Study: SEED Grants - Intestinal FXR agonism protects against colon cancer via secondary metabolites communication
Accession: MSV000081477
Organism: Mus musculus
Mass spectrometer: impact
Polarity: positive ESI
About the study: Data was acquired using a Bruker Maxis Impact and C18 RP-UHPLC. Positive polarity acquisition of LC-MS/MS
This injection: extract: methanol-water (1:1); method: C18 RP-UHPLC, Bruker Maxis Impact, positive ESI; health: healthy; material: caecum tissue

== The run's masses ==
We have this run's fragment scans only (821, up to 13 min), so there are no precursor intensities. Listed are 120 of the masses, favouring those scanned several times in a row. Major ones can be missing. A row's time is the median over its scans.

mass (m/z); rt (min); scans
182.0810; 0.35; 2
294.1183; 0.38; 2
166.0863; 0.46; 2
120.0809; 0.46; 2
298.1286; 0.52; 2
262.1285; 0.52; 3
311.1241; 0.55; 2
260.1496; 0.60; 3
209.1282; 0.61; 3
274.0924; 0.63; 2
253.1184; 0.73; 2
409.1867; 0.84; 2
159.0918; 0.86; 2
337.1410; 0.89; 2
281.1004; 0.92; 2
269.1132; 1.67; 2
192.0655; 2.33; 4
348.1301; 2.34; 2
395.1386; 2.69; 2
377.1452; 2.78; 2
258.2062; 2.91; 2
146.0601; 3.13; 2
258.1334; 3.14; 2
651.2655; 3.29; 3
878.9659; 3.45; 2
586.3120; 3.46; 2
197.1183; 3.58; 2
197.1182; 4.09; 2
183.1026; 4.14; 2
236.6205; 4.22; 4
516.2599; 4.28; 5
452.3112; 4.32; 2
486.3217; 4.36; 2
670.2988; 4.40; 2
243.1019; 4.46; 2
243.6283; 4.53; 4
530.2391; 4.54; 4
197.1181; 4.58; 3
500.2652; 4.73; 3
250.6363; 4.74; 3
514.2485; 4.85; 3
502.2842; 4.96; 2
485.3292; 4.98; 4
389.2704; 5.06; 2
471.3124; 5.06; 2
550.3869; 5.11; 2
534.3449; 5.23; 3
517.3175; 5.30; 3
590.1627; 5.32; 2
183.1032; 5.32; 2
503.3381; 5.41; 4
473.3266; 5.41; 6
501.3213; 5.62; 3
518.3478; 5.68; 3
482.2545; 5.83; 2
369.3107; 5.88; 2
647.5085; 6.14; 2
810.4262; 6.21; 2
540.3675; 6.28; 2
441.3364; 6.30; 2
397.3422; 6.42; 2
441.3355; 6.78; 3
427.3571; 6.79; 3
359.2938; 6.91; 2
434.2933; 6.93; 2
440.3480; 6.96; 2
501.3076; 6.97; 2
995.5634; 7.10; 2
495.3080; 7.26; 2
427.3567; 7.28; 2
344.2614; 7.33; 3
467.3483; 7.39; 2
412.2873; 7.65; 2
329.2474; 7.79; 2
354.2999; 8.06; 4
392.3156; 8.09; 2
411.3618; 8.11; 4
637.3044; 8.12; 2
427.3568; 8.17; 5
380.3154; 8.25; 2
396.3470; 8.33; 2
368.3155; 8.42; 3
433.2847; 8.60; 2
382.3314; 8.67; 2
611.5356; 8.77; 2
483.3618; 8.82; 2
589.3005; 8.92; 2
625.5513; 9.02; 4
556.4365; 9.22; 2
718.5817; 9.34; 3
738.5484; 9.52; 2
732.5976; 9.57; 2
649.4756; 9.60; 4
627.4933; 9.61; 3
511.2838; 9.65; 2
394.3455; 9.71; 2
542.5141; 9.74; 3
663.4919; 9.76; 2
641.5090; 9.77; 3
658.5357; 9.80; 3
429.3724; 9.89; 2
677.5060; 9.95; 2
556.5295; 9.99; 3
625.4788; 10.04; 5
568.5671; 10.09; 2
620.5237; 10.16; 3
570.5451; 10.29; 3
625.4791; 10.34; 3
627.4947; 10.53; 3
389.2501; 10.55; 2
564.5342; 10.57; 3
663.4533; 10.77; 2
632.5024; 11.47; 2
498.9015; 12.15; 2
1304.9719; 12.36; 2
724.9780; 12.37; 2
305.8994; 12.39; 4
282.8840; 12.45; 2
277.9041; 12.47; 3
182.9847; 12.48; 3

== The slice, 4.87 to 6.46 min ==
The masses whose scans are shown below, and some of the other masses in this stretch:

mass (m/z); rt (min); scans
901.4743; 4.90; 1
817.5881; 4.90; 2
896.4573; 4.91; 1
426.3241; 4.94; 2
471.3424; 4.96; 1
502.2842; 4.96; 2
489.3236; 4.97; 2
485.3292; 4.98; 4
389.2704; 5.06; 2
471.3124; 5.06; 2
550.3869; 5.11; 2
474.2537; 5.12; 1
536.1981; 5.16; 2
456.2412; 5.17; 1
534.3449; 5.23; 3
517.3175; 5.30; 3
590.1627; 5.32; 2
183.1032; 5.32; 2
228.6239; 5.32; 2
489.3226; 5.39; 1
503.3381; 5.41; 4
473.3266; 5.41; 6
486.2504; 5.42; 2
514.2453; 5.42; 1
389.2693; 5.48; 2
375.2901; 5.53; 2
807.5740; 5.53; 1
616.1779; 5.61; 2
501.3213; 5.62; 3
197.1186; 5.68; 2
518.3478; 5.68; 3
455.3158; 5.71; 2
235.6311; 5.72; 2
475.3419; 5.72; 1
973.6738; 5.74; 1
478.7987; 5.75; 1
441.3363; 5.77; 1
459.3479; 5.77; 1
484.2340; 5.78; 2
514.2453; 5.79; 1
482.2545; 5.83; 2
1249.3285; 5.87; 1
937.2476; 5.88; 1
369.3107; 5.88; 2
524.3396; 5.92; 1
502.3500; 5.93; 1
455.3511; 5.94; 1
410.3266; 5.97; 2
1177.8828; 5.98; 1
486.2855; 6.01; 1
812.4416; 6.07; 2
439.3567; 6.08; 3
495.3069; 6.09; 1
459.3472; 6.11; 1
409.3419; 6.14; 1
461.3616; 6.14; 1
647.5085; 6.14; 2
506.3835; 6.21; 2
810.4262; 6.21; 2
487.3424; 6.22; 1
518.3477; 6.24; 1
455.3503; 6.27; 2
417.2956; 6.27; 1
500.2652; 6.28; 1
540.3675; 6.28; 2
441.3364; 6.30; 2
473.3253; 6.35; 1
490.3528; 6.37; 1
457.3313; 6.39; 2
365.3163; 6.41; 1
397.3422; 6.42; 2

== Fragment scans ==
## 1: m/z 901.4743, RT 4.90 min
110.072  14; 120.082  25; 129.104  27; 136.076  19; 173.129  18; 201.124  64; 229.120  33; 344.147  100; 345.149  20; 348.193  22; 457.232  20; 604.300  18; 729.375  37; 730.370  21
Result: Small ions: 173.129 C8H17N2O2+, 136.076 C8H10NO+. No confident formula. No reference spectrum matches.

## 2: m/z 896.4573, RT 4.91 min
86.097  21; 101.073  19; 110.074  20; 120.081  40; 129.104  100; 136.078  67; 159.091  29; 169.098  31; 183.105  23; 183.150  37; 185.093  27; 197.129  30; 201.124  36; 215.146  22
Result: Small ions: 159.091 C10H11N2+, 120.081 C8H10N+. No confident formula. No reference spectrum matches.

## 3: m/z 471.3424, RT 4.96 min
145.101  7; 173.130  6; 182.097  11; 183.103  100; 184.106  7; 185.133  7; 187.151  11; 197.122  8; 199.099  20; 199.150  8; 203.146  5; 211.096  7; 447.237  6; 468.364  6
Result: Small ions: 145.101 C11H13+. No confident formula. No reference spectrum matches.

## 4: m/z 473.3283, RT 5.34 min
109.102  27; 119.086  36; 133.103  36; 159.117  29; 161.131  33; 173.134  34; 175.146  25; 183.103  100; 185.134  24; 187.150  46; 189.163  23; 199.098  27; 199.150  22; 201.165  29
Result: Small ions: 159.117 C12H15+, 119.086 C9H11+. No confident formula. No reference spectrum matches.

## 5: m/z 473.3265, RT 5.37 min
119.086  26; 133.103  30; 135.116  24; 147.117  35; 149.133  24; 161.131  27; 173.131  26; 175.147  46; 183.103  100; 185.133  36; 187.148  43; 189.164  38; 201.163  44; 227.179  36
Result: Ion formula probably C29H45O5+. (p = 0.80).
Peak assignments: 119.086: C9H11+; 135.116: C10H15+; 147.117: C11H15+; 149.133: C11H17+; 175.147: C13H19+; 185.133: C14H17+; 187.148: C14H19+; 189.164: C14H21+; 201.163: C15H21+; 227.179: C17H23+

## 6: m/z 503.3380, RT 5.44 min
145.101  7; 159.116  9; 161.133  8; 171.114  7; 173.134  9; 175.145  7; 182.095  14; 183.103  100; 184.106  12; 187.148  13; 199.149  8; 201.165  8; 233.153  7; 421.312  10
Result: Ion formula probably C30H47O6+.

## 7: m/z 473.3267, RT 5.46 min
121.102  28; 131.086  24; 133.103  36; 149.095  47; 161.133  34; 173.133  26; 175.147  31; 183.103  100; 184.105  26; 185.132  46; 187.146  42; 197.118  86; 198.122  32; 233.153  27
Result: Composition C29H45O5+; not identified further. This scan alone may not settle the call.

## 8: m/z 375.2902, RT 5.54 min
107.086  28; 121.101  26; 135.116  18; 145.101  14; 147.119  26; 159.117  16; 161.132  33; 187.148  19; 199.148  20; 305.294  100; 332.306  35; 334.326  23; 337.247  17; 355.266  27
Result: Ion formula probably C24H39O3+. Much of the strong signal is not assigned to this ion.

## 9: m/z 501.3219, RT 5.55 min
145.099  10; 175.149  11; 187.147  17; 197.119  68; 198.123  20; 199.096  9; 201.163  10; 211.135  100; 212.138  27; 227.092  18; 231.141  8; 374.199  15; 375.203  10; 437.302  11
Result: Ion formula probably C30H45O6+. This scan alone may not settle the call.

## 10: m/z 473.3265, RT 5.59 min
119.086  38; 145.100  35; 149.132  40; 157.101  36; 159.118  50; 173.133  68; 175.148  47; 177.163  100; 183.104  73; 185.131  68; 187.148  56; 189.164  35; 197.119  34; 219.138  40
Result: C29H45O5+; most likely C29H44O5 as [M+H]+. No structure assigned. (p = 0.88).
Peak assignments: 119.086: C9H11+; 145.100: C11H13+; 149.132: C11H17+; 157.101: C12H13+; 159.118: C12H15+; 173.133: C13H17+; 175.148: C13H19+; 177.163: C13H21+; 187.148: C14H19+; 189.164: C14H21+; 219.138: C14H19O2+

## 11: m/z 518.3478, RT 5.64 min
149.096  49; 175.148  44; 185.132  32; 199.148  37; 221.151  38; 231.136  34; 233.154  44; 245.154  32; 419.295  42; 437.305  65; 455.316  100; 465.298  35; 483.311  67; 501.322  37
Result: C30H48NO6+; most likely C30H44O6 as [M+NH4]+. No structure assigned. This scan alone may not settle the call. (p = 0.89).
Peak assignments: 149.096: C10H13O+; 175.148: C13H19+; 185.132: C14H17+; 199.148: C15H19+; 233.154: C15H21O2+; 245.154: C16H21O2+; 419.295: C29H39O2+; 437.305: C29H41O3+; 455.316: C29H43O4+ (CH5NO2 lost); 483.311: C30H43O5+ (H2O + NH3 lost); 501.322: C30H45O6+ (NH3 lost)

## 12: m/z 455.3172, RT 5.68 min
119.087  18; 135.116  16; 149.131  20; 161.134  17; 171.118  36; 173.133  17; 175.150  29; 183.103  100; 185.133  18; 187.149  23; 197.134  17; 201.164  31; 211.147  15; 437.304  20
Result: Composition C29H43O4+; not identified further. This scan alone may not settle the call.

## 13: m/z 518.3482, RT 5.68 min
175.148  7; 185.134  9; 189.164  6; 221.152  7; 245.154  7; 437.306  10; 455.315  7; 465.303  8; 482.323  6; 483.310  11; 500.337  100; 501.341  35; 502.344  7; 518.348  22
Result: Ion formula probably C30H48NO6+. (p = 0.54).
Peak assignments: 175.148: C13H19+; 189.164: C14H21+; 245.154: C16H21O2+; 437.306: C29H41O3+; 455.315: C29H43O4+ (CH5NO2 lost); 483.310: C30H43O5+ (H2O + NH3 lost); 500.337: C30H46NO5+ (H2O lost); 518.348: C30H48NO6+ precursor

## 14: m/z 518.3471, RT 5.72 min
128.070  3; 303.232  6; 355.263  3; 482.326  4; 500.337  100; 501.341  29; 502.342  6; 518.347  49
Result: Ion formula probably C30H48NO6+. (p = 0.51).
Peak assignments: 303.232: C20H31O2+; 482.326: C30H44NO4+ (2 H2O lost); 500.337: C30H46NO5+ (H2O lost); 518.347: C30H48NO6+ precursor

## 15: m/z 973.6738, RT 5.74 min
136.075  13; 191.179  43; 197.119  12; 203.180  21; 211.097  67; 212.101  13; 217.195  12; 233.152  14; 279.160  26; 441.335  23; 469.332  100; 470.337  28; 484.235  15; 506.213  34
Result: No confident formula. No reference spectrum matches.

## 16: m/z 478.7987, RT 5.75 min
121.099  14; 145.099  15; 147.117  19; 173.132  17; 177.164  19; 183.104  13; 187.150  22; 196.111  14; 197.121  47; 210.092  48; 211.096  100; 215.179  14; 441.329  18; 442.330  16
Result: Small ions: 147.117 C11H15+. No confident formula. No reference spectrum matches.

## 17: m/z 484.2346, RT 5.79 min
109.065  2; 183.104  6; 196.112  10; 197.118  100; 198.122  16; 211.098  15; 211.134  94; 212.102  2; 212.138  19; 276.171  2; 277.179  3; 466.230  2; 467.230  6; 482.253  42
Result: C28H30N5O3+; most likely C28H29N5O3 as [M+H]+. No structure assigned. This scan alone may not settle the call. (p = 0.74).
Peak assignments: 196.112: C14H14N+; 197.118: C11H17O3+; 211.098: C12H11N4+; 211.134: C12H19O3+

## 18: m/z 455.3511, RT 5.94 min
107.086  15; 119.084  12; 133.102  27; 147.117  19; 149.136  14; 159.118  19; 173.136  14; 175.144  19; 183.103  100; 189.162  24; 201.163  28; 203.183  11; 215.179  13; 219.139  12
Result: C30H47O3+; most likely C30H46O3 as [M+H]+. No structure assigned.

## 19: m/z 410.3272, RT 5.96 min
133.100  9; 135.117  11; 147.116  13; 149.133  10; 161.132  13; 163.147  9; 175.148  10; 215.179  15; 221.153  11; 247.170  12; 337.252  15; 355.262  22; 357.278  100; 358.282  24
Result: Likely ChenoDeoxyCholic acid, CC(CCC(=O)O)C1CCC2C3C(O)CC4CC(O)CCC4(C)C3CCC12C or a close isomer (C24H40O4, [M+NH4]+). (p = 0.81). Class: Steroids and steroid derivatives.
Peak assignments: 133.100: C10H13+; 135.117: C10H15+; 147.116: C11H15+; 149.133: C11H17+; 161.132: C12H17+; 163.147: C12H19+; 175.148: C13H19+; 215.179: C16H23+; 221.153: C14H21O2+; 357.278: C24H37O2+ (2 H2O + NH3 lost)

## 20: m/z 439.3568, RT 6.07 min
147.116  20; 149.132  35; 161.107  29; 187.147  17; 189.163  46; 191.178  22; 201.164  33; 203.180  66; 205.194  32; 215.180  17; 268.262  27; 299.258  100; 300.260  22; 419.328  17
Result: Composition C30H47O2+; not identified further. (p = 1.00). Class: Prenol lipids.
Peak assignments: 147.116: C11H15+; 149.132: C11H17+; 187.147: C14H19+; 189.163: C14H21+; 201.164: C15H21+; 203.180: C15H23+; 205.194: C15H25+; 215.180: C16H23+

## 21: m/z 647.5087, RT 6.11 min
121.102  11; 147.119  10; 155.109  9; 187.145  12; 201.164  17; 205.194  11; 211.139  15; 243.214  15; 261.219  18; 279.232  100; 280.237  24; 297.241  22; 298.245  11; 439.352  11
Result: Ion formula probably C36H71O9+.

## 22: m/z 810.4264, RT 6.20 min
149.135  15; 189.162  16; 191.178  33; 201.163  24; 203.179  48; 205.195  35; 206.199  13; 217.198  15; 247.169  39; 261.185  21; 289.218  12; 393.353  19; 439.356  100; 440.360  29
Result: Ion formula probably C41H64NO15+. (p = 0.62).
Chance of each structure for C41H60O15 [M+NH4]+: Betavulgaroside II, CC1(C)CCC2(C(=O)O)CCC3(C)C(=CCC4C5(C)CCC(OC6OC(C(=O)O)C7OC(O)(C(=O)O)C(OCC(=O)O)OC7C6O)C(C)(C)C5CCC43C)C2C1, p=0.19; CC1(C)CCC2(C(=O)OC3OC(C(=O)O)C(O)C(O)C3O)CCC3(C)C(=CCC4C5(C)CCC(OC6OC(C(=O)O)C(=O)OC6O)C(C)(C)C5CCC43C)C2C1 (in silico), p=0.03; none of these, p=0.78
Peak assignments: 201.163: C15H21+; 203.179: C15H23+; 205.195: C15H25+; 247.169: C16H23O2+; 261.185: C17H25O2+; 393.353: C29H45+; 439.356: C30H47O2+

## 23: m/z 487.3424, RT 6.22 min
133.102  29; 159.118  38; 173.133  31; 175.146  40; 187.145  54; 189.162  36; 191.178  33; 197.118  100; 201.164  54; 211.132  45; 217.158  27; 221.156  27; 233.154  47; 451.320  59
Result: Composition C30H47O5+; not identified further. (p = 0.97).
Peak assignments: 133.102: C10H13+; 159.118: C12H15+; 173.133: C13H17+; 197.118: C11H17O3+; 201.164: C15H21+; 217.158: C15H21O+; 233.154: C15H21O2+; 451.320: C30H43O3+ (2 H2O lost)

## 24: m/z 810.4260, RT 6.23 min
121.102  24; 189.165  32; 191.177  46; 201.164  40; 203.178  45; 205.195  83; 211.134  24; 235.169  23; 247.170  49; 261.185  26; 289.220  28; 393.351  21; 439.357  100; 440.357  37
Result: Ion formula probably C41H64NO15+. (p = 0.62).
Chance of each structure for C41H60O15 [M+NH4]+: Betavulgaroside II, CC1(C)CCC2(C(=O)O)CCC3(C)C(=CCC4C5(C)CCC(OC6OC(C(=O)O)C7OC(O)(C(=O)O)C(OCC(=O)O)OC7C6O)C(C)(C)C5CCC43C)C2C1, p=0.19; CC1(C)CCC2(C(=O)OC3OC(C(=O)O)C(O)C(O)C3O)CCC3(C)C(=CCC4C5(C)CCC(OC6OC(C(=O)O)C(=O)OC6O)C(C)(C)C5CCC43C)C2C1 (in silico), p=0.03; none of these, p=0.78
Peak assignments: 189.165: C14H21+; 201.164: C15H21+; 205.195: C15H25+; 235.169: C15H23O2+; 247.170: C16H23O2+; 261.185: C17H25O2+; 393.351: C29H45+; 439.357: C30H47O2+

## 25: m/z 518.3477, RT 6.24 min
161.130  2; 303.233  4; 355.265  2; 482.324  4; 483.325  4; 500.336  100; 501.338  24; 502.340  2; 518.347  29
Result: Ion formula probably C30H48NO6+. (p = 0.51).
Peak assignments: 500.336: C30H46NO5+ (H2O lost); 518.347: C30H48NO6+ precursor

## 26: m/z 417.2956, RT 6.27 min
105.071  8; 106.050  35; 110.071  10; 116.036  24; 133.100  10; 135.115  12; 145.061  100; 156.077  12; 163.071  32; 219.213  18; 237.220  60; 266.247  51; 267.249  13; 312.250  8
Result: C21H41N2O6+; most likely C21H40N2O6 as [M+H]+. No structure assigned. This scan alone may not settle the call. (p = 0.81).
Chance of each structure for C21H40N2O6 [M+H]+: CCCCCCCCCCCCCC(O)CC(=O)NCC(=O)NC(CO)C(=O)O (in silico), p=0.12; CC(C)CCCCCCCCCCC(O)CC(=O)NCC(=O)NC(CO)C(=O)O (in silico), p=0.05; none of these, p=0.83
Peak assignments: 105.071: C8H9+; 106.050: C3H8NO3+; 116.036: C7H4N2+•; 145.061: C5H9N2O3+; 163.071: C5H11N2O4+

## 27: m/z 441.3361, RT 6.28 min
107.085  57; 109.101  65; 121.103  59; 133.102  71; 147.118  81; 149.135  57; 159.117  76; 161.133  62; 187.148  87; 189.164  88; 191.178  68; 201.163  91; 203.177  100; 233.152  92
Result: Composition C29H45O3+; not identified further. (p = 1.00).
Peak assignments: 107.085: C8H11+; 109.101: C8H13+; 133.102: C10H13+; 147.118: C11H15+; 159.117: C12H15+; 161.133: C12H17+; 187.148: C14H19+; 189.164: C14H21+; 201.163: C15H21+

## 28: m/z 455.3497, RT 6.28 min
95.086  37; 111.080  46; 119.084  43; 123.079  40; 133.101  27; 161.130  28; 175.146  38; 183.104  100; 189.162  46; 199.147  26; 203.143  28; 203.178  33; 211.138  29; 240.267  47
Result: Composition C30H47O3+; not identified further. This scan alone may not settle the call. Much of the strong signal is not assigned to this ion.

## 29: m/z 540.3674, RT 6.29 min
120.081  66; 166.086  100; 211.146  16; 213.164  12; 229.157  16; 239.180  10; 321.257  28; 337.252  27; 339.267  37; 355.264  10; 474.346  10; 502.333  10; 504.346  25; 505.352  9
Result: Tentatively Phe-DCA, CC(CCC(=O)NC(Cc1ccccc1)C(=O)O)C1CCC2C3CCC4CC(O)CCC4(C)C3CC(O)C12C (C33H49NO5, [M+H]+). (p = 0.70). Class: Steroids and steroid derivatives.
Chance of each structure for C33H49NO5 [M+H]+: Phe-DCA, CC(CCC(=O)NC(Cc1ccccc1)C(=O)O)C1CCC2C3CCC4CC(O)CCC4(C)C3CC(O)C12C, p=0.70; Phenylalanine conjugated chenodeoxycholic acid, CC(CCC(=O)NC(Cc1ccccc1)C(=O)O)C1CCC2C3C(O)CC4CC(O)CCC4(C)C3CCC12C, p=0.04; none of these, p=0.26
Peak assignments: 120.081: C8H10N+; 166.086: C9H12NO2+; 213.164: C16H21+; 239.180: C18H23+; 321.257: C24H33+; 337.252: C24H33O+; 339.267: C24H35O+; 355.264: C24H35O2+; 504.346: C33H46NO3+ (2 H2O lost)

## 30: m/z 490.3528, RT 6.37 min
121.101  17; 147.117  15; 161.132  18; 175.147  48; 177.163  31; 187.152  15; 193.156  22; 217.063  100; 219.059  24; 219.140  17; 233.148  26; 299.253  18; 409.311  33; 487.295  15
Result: Ion formula probably C29H48NO5+.

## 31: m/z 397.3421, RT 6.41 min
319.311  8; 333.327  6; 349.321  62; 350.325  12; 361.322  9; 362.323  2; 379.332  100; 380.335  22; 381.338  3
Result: C23H45N2O3+; most likely C23H44N2O3 as [M+H]+. No structure assigned. (p = 0.75).
Peak assignments: 319.311: C21H39N2+ (C2H6O3 lost); 333.327: C22H41N2+ (CH2O2 + H2O lost); 349.321: C22H41N2O+ (CH4O2 lost); 361.322: C23H41N2O+ (2 H2O lost); 379.332: C23H43N2O2+ (H2O lost)

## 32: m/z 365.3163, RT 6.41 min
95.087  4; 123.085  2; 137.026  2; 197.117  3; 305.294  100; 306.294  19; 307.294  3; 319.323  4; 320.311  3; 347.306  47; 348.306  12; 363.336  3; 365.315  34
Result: C22H41N2O2+; most likely C22H40N2O2 as [M+H]+. No structure assigned.

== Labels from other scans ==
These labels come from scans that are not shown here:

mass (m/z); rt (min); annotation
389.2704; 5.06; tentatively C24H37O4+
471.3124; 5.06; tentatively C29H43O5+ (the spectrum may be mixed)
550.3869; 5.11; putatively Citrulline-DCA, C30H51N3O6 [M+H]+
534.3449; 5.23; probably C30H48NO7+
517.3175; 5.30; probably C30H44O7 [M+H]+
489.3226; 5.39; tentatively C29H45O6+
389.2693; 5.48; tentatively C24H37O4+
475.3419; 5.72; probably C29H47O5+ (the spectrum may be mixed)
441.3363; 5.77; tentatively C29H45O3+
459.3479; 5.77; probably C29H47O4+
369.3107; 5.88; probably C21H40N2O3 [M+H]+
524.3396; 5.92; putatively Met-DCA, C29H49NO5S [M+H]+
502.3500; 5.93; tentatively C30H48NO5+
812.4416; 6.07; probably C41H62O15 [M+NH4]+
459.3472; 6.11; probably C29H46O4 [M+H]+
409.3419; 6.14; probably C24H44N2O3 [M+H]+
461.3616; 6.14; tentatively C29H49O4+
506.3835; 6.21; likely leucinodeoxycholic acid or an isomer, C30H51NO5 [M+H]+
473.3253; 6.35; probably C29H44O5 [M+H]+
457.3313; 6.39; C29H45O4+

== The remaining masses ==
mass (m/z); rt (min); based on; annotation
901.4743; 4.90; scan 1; unassigned
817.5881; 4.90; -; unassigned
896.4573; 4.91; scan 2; unassigned
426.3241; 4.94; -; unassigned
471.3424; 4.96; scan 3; unassigned
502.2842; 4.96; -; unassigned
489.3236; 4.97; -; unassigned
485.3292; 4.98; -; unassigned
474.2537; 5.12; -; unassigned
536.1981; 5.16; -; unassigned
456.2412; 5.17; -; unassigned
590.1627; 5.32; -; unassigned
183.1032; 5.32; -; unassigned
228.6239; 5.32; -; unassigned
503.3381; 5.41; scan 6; tentatively C30H47O6+
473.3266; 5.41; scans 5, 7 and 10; probably C29H44O5 [M+H]+
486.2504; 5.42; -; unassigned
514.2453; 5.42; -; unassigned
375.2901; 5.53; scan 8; tentatively C24H39O3+ (the spectrum may be mixed)
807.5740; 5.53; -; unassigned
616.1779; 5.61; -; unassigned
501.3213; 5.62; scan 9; tentatively C30H45O6+
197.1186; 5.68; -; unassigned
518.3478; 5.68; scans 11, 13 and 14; probably C30H44O6 [M+NH4]+
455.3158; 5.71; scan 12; probably C29H43O4+
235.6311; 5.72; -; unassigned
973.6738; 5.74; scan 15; unassigned
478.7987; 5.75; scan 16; unassigned
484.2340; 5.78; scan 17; probably C28H29N5O3 [M+H]+
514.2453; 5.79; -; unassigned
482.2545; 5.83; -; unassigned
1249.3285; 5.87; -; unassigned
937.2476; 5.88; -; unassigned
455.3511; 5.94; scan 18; probably C30H46O3 [M+H]+
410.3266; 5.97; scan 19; likely ChenoDeoxyCholic acid or an isomer, C24H40O4 [M+NH4]+
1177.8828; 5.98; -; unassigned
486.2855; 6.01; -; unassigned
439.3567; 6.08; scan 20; C30H47O2+
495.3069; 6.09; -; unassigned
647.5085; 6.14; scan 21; tentatively C36H71O9+
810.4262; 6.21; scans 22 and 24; tentatively C41H64NO15+
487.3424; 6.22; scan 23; C30H47O5+
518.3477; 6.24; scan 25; tentatively C30H48NO6+
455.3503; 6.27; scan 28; probably C30H47O3+ (the spectrum may be mixed)
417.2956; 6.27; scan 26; probably C21H40N2O6 [M+H]+
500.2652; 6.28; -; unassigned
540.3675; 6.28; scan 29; tentatively Phe-DCA, C33H49NO5 [M+H]+
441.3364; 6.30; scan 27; C29H45O3+
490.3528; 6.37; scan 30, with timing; probably [M+NH4]+ of the molecule that gives 473.3253 (C29H44O5)
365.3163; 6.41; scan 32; probably C22H40N2O2 [M+H]+
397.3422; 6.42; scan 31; probably C23H44N2O3 [M+H]+

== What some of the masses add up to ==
- At 6.35 min, 2 masses probably come from one molecule, C29H44O5: 473.3253 [M+H]+ and 490.3528 [M+NH4]+.